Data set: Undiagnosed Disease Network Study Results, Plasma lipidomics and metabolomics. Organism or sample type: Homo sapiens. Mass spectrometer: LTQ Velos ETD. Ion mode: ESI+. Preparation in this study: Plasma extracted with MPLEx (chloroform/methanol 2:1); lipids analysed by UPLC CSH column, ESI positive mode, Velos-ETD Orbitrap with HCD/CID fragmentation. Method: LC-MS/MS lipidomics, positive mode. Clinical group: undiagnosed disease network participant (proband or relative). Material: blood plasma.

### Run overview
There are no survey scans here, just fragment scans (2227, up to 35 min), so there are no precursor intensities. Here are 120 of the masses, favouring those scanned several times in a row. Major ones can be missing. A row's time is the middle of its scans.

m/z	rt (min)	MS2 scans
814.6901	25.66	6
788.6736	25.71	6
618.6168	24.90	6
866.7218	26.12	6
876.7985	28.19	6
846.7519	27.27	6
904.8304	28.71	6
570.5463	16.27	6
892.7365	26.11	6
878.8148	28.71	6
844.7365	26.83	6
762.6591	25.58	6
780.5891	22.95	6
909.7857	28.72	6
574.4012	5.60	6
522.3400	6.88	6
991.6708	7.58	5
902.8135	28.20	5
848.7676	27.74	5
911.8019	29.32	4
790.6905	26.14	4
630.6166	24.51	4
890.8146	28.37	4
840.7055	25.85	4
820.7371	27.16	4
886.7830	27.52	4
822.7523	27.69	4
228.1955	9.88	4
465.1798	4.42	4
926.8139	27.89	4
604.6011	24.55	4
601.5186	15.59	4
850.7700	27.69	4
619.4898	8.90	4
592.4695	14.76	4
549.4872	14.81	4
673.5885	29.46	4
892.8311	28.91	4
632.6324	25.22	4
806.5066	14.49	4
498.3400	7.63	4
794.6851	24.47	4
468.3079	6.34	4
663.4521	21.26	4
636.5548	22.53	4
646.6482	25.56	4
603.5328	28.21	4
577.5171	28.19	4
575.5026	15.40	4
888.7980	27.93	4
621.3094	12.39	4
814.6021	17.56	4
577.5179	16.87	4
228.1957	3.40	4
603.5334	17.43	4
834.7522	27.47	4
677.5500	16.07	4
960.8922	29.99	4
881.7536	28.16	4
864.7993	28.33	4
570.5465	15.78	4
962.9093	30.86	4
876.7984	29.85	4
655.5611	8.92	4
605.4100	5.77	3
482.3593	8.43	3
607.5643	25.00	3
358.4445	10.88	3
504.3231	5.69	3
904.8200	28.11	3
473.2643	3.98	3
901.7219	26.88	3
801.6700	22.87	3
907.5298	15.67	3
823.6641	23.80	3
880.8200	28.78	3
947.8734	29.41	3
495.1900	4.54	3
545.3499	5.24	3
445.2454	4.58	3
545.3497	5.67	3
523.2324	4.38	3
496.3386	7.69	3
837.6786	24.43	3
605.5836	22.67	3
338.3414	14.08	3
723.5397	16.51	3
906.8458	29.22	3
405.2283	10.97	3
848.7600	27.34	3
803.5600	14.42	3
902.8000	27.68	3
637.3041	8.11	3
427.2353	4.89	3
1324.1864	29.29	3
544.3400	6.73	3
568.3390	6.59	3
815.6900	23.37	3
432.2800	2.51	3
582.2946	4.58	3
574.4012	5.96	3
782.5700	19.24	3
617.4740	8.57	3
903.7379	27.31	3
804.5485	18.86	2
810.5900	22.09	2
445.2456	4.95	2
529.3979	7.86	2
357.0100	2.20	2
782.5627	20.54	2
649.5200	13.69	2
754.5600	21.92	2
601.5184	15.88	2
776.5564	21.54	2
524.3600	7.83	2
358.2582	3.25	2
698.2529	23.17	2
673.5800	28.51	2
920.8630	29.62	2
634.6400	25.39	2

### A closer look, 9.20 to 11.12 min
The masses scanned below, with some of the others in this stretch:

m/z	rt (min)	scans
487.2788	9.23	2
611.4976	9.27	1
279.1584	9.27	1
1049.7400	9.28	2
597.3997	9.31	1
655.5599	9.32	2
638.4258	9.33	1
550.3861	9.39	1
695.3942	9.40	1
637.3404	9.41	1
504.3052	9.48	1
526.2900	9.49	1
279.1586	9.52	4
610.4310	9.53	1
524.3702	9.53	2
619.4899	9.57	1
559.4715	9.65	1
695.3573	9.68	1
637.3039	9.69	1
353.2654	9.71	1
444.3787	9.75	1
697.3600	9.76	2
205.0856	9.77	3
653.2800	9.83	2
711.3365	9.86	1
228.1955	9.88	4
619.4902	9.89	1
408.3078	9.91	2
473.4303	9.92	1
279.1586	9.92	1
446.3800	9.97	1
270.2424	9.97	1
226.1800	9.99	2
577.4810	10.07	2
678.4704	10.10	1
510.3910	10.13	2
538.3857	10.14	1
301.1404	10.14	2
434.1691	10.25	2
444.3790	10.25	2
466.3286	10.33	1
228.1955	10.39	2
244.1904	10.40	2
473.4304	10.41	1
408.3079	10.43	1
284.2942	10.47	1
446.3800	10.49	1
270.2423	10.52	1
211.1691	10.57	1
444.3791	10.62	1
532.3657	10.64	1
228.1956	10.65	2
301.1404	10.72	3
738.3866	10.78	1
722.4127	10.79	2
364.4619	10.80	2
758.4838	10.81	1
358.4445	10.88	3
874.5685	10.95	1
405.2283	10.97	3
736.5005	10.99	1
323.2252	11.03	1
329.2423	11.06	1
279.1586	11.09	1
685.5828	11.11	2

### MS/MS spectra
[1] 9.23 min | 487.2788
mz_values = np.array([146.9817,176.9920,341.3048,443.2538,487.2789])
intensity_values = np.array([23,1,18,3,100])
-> C23H45NaO7P+; most likely C23H45O7P as [M+Na]+. No structure assigned. Confidence 0.90. Class: Glycerophospholipids.
Assigned peaks: 146.9817 C2H5NaO4P+ | 341.3048 C21H41O3+ | 487.2789 C23H45NaO7P+ (precursor)
Structure candidates for C23H45O7P [M+Na]+, most likely first: CCCCCCCCCCCCCCCCCC(=O)OCC(O)COP1(=O)OCCO1 (in silico): 0.19 | something else: 0.81

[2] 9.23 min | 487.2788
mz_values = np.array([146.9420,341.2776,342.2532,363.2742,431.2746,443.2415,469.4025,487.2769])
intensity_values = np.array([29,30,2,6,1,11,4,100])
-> Ion formula probably C23H45NaO7P+. A better scan would help confirm this.

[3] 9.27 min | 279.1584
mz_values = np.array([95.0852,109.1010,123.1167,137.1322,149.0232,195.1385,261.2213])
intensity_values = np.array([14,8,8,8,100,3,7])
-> C16H23O4+; most likely C16H22O4 as [M+H]+. No structure assigned. Confidence 0.96. Class: Benzene and substituted derivatives.
Assigned peaks: 95.0852 C7H11+ | 109.1010 C8H13+ | 123.1167 C9H15+ | 137.1322 C10H17+ | 149.0232 C8H5O3+

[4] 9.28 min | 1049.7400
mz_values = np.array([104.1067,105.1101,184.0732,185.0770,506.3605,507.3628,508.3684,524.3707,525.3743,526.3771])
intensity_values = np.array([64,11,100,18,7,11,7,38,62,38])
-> The ion is C52H109N2O14P2+. The selected precursor is its M+2 isotope peak. Confidence 0.92.

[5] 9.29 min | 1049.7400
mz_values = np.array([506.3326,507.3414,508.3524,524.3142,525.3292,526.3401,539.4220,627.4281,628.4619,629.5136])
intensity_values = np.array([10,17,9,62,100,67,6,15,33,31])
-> The ion is C52H109N2O14P2+. The selected precursor is its M+2 isotope peak.

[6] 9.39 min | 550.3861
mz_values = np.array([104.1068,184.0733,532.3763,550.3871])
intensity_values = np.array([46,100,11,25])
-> Level 3: LPC 20:1 | C28H56NO7P | [M+H]+.
Assigned peaks: 104.1068 C5H14NO+ | 184.0733 C5H15NO4P+ | 532.3763 C28H55NO6P+ | 550.3871 C28H57NO7P+ (precursor)

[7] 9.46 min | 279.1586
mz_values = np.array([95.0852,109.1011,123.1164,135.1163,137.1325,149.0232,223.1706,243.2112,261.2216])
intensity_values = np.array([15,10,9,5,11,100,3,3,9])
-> C16H23O4+; most likely C16H22O4 as [M+H]+. No structure assigned. Confidence 0.95. Class: Benzene and substituted derivatives.
Assigned peaks: 95.0852 C7H11+ | 109.1011 C8H13+ | 123.1164 C9H15+ | 135.1163 C10H15+ | 137.1325 C10H17+ | 149.0232 C8H5O3+

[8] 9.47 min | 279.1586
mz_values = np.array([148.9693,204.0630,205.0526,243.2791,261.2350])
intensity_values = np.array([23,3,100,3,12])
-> The ion is C16H23O4+. A better scan would help confirm this. Much of the strong signal is not assigned to this ion.

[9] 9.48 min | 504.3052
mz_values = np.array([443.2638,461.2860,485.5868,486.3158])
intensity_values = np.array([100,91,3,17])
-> The ion is C23H48NNaO7P+. A better scan would help confirm this. Much of the strong signal is not assigned to this ion.

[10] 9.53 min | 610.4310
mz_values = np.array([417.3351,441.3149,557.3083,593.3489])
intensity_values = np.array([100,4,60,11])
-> C34H60NO8+; most likely C34H56O8 as [M+NH4]+. No structure assigned. Confidence 0.85. Class: Prenol lipids. A better scan would help confirm this.
Assigned peaks: 417.3351 C27H45O3+
Structure candidates for C34H56O8 [M+NH4]+, most likely first: Cc1c(OC2OC(C(=O)O)C(O)C(O)C2O)cc2c(c1C)OC(C)(CCCC(C)CCCC(C)CCCC(C)C)CC2 (in silico): 0.11 | something else: 0.89

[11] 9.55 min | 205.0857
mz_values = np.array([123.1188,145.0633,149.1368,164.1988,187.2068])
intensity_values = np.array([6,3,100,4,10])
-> Ion formula probably C12H13O3+. A better scan would help confirm this. Much of the strong signal is not assigned to this ion.

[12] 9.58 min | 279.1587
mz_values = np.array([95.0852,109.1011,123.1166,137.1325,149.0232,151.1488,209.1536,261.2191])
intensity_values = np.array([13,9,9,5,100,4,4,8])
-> C16H23O4+; most likely C16H22O4 as [M+H]+. No structure assigned. Confidence 0.95. Class: Benzene and substituted derivatives.
Assigned peaks: 95.0852 C7H11+ | 109.1011 C8H13+ | 123.1166 C9H15+ | 137.1325 C10H17+ | 149.0232 C8H5O3+ | 151.1488 C11H19+ | 209.1536 C13H21O2+

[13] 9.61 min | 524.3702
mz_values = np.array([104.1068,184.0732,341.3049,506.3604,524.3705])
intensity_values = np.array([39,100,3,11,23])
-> lysophosphatidylcholine; LPC 18:0; C26H54NO7P; [M+H]+.
Assigned peaks: 104.1068 C5H14NO+ | 184.0732 C5H15NO4P+ | 506.3604 C26H53NO6P+ | 524.3705 C26H55NO7P+ (precursor)

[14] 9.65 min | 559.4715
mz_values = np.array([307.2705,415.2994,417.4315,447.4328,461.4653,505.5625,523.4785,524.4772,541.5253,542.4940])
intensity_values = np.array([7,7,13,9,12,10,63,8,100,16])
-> The ion is C36H63O4+. A better scan would help confirm this. Much of the strong signal is not assigned to this ion.

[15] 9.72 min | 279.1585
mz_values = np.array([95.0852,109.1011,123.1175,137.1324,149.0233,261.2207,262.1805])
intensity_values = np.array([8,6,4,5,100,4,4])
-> [M+H]+ of C16H22O4; a weak lead is Dibutyl phthalate, CCCCOC(=O)c1ccccc1C(=O)OCCCC or something close to it. Confidence 0.51. Class: Benzene and substituted derivatives.
Assigned peaks: 95.0852 C7H11+ | 109.1011 C8H13+ | 123.1175 C9H15+ | 137.1324 C10H17+ | 149.0233 C8H5O3+

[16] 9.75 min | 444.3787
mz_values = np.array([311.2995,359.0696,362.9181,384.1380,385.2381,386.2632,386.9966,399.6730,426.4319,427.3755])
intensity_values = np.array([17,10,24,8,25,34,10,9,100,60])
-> Ion formula probably C24H50N3O4+. A better scan would help confirm this. Much of the strong signal is not assigned to this ion.

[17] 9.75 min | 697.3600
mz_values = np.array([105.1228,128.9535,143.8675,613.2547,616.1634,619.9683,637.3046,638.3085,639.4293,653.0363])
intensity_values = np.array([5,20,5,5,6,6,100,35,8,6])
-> Candidate ion formulas, none certain: C36H57O11S+, score 0.08.

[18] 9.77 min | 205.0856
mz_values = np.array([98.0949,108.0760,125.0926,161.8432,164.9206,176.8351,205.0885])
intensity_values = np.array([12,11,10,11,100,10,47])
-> Ion formula probably C12H13O3+. A better scan would help confirm this.

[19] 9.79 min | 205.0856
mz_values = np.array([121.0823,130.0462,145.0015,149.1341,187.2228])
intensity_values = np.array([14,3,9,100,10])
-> Ion formula probably C12H13O3+. A better scan would help confirm this. Much of the strong signal is not assigned to this ion.

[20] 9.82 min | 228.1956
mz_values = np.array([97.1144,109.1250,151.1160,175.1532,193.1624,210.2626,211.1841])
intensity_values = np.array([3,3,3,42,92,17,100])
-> The ion is C13H26NO2+. A better scan would help confirm this. Much of the strong signal is not assigned to this ion.

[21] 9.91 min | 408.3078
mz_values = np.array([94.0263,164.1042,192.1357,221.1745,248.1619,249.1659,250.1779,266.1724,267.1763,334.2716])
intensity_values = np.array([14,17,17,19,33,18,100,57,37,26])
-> Ion formula probably C22H43NNaO4+. Another ion of the same compound would help confirm this. Confidence 0.77.
Assigned peaks: 94.0263 C3H5NNaO+ | 164.1042 C8H15NNaO+ | 192.1357 C10H19NNaO+ | 221.1745 C11H25O4+ | 248.1619 C13H23NNaO2+ | 250.1779 C13H25NNaO2+ | 266.1724 C13H25NNaO3+ | 334.2716 C19H37NNaO2+

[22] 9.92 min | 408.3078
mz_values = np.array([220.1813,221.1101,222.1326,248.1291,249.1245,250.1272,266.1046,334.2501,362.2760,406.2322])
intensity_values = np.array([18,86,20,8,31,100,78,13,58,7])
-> Ion formula probably C22H43NNaO4+. Another ion of the same compound would help confirm this. Much of the strong signal is not assigned to this ion.

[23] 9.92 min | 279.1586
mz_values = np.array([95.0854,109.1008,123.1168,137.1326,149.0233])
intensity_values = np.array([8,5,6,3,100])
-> [M+H]+ of C16H22O4; a weak lead is Dibutyl phthalate, CCCCOC(=O)c1ccccc1C(=O)OCCCC or something close to it. Confidence 0.51. Class: Benzene and substituted derivatives.
Assigned peaks: 95.0854 C7H11+ | 109.1008 C8H13+ | 123.1168 C9H15+ | 149.0233 C8H5O3+

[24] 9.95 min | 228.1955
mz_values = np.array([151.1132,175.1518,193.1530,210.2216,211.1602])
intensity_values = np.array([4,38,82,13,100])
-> Ion formula probably C13H26NO2+. A better scan would help confirm this. Much of the strong signal is not assigned to this ion.

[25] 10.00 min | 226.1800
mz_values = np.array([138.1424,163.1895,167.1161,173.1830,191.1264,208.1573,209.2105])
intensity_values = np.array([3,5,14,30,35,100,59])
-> The ion is C13H24NO2+. A better scan would help confirm this. Much of the strong signal is not assigned to this ion.

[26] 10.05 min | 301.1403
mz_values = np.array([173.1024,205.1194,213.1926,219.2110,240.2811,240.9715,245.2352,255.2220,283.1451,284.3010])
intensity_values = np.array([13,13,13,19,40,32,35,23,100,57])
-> Ion formula probably C16H22NaO4+. A better scan would help confirm this. Much of the strong signal is not assigned to this ion.

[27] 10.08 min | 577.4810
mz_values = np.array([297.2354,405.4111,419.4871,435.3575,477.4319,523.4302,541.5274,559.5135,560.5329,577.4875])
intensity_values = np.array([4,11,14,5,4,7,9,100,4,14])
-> Ion formula probably C36H65O5+. A better scan would help confirm this. Much of the strong signal is not assigned to this ion.

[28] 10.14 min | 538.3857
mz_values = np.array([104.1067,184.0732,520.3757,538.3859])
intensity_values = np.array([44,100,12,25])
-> Lipid: LPC 19:0 (C27H56NO7P, [M+H]+). Branching and the place of the chain on the backbone are not determined.
Assigned peaks: 104.1067 C5H14NO+ | 184.0732 C5H15NO4P+ | 520.3757 C27H55NO6P+ | 538.3859 C27H57NO7P+ (precursor)

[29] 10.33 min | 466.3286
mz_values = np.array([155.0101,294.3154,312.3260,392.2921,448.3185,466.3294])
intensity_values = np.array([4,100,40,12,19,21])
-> C23H49NO6P+; most likely C23H48NO6P as [M+H]+. No structure assigned. Confidence 0.98. Class: Glycerophospholipids.
Assigned peaks: 294.3154 C20H40N+ | 312.3260 C20H42NO+ | 392.2921 C20H43NO4P+ | 448.3185 C23H47NO5P+ | 466.3294 C23H49NO6P+ (precursor)

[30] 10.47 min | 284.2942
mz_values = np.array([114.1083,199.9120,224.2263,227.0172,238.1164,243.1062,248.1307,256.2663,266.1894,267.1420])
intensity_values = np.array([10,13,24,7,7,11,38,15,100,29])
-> Ion formula probably C18H38NO+. Much of the strong signal is not assigned to this ion.

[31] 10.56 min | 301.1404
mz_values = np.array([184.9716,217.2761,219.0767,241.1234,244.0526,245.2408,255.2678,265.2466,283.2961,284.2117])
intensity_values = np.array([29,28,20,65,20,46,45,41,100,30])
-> Ion formula probably C16H22NaO4+. Much of the strong signal is not assigned to this ion.

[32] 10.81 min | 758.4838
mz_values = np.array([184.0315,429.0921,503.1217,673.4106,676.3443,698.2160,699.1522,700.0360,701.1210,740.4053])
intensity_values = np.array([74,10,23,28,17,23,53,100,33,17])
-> Ion formula probably C44H64N5O6+. Another ion of the same compound would help confirm this.

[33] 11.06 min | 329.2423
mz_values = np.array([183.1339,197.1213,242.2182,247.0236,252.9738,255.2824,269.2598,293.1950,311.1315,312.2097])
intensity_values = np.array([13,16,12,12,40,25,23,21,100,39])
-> No confident match or formula.

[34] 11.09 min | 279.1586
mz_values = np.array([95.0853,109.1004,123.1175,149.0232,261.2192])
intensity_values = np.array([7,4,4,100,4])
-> [M+H]+ of C16H22O4; a weak lead is Dibutyl phthalate, CCCCOC(=O)c1ccccc1C(=O)OCCCC or something close to it. Confidence 0.51. Class: Benzene and substituted derivatives.
Assigned peaks: 95.0853 C7H11+ | 109.1004 C8H13+ | 149.0232 C8H5O3+

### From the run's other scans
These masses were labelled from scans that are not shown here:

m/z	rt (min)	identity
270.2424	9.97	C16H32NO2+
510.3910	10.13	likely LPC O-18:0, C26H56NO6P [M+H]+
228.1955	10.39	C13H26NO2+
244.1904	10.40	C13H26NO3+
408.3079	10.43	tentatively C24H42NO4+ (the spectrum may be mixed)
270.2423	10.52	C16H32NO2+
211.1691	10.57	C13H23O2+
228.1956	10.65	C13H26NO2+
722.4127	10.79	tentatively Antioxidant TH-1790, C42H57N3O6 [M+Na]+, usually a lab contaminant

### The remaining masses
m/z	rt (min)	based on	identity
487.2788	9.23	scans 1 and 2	probably C23H45O7P [M+Na]+
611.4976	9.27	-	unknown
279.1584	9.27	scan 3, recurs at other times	probably C16H22O4 [M+H]+ (perhaps background, or a peak's tail)
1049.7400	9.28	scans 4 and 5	perhaps an isotope peak of C52H109N2O14P2+
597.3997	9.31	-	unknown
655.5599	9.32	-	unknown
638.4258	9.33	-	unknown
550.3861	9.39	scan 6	LPC 20:1, C28H56NO7P [M+H]+
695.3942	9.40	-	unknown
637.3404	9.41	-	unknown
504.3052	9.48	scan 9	probably C23H48NNaO7P+ (the spectrum may be mixed)
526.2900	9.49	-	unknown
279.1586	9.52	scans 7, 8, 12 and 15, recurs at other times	tentatively Dibutyl phthalate or an isomer, C16H22O4 [M+H]+, usually a lab contaminant (perhaps background, or a peak's tail)
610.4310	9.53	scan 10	probably C34H56O8 [M+NH4]+
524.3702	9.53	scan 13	LPC 18:0, C26H54NO7P [M+H]+
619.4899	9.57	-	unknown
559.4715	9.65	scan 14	probably C36H63O4+ (the spectrum may be mixed)
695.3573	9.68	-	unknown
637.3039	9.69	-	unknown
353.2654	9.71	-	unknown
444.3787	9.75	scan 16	tentatively C24H50N3O4+ (the spectrum may be mixed)
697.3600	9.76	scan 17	unknown
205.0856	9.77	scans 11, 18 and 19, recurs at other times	tentatively C12H13O3+ (the spectrum may be mixed) (perhaps background, or a peak's tail)
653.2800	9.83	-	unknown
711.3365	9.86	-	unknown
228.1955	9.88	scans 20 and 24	probably C13H26NO2+ (the spectrum may be mixed)
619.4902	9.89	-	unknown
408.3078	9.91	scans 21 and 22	tentatively C22H43NNaO4+
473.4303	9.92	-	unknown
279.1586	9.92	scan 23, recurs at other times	tentatively Dibutyl phthalate or an isomer, C16H22O4 [M+H]+, usually a lab contaminant (perhaps background, or a peak's tail)
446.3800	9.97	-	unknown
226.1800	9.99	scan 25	probably C13H24NO2+ (the spectrum may be mixed)
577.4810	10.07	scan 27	tentatively C36H65O5+ (the spectrum may be mixed)
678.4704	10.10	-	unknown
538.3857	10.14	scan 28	LPC 19:0, C27H56NO7P [M+H]+
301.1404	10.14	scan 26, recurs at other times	tentatively C16H22NaO4+ (the spectrum may be mixed) (perhaps background, or a peak's tail)
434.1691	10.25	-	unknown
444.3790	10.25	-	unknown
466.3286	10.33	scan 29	probably C23H48NO6P [M+H]+
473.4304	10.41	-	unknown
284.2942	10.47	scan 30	tentatively C18H38NO+ (the spectrum may be mixed)
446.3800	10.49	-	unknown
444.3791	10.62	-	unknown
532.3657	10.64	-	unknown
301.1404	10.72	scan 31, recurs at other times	tentatively C16H22NaO4+ (the spectrum may be mixed) (perhaps background, or a peak's tail)
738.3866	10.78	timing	probably [M+K]+ of the molecule that gives 722.4127 (tentatively Antioxidant TH-1790), usually a lab contaminant
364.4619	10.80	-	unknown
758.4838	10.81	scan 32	tentatively C44H64N5O6+
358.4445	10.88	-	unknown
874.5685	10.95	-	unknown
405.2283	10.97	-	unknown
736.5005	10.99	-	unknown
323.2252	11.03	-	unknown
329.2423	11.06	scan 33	unknown
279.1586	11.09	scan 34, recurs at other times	tentatively Dibutyl phthalate or an isomer, C16H22O4 [M+H]+, usually a lab contaminant (perhaps background, or a peak's tail)
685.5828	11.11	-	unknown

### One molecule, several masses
- At 10.79 min, 2 masses probably come from one molecule, tentatively Antioxidant TH-1790 (C42H57N3O6), usually a lab contaminant: 722.4127 [M+Na]+ and 738.3866 [M+K]+.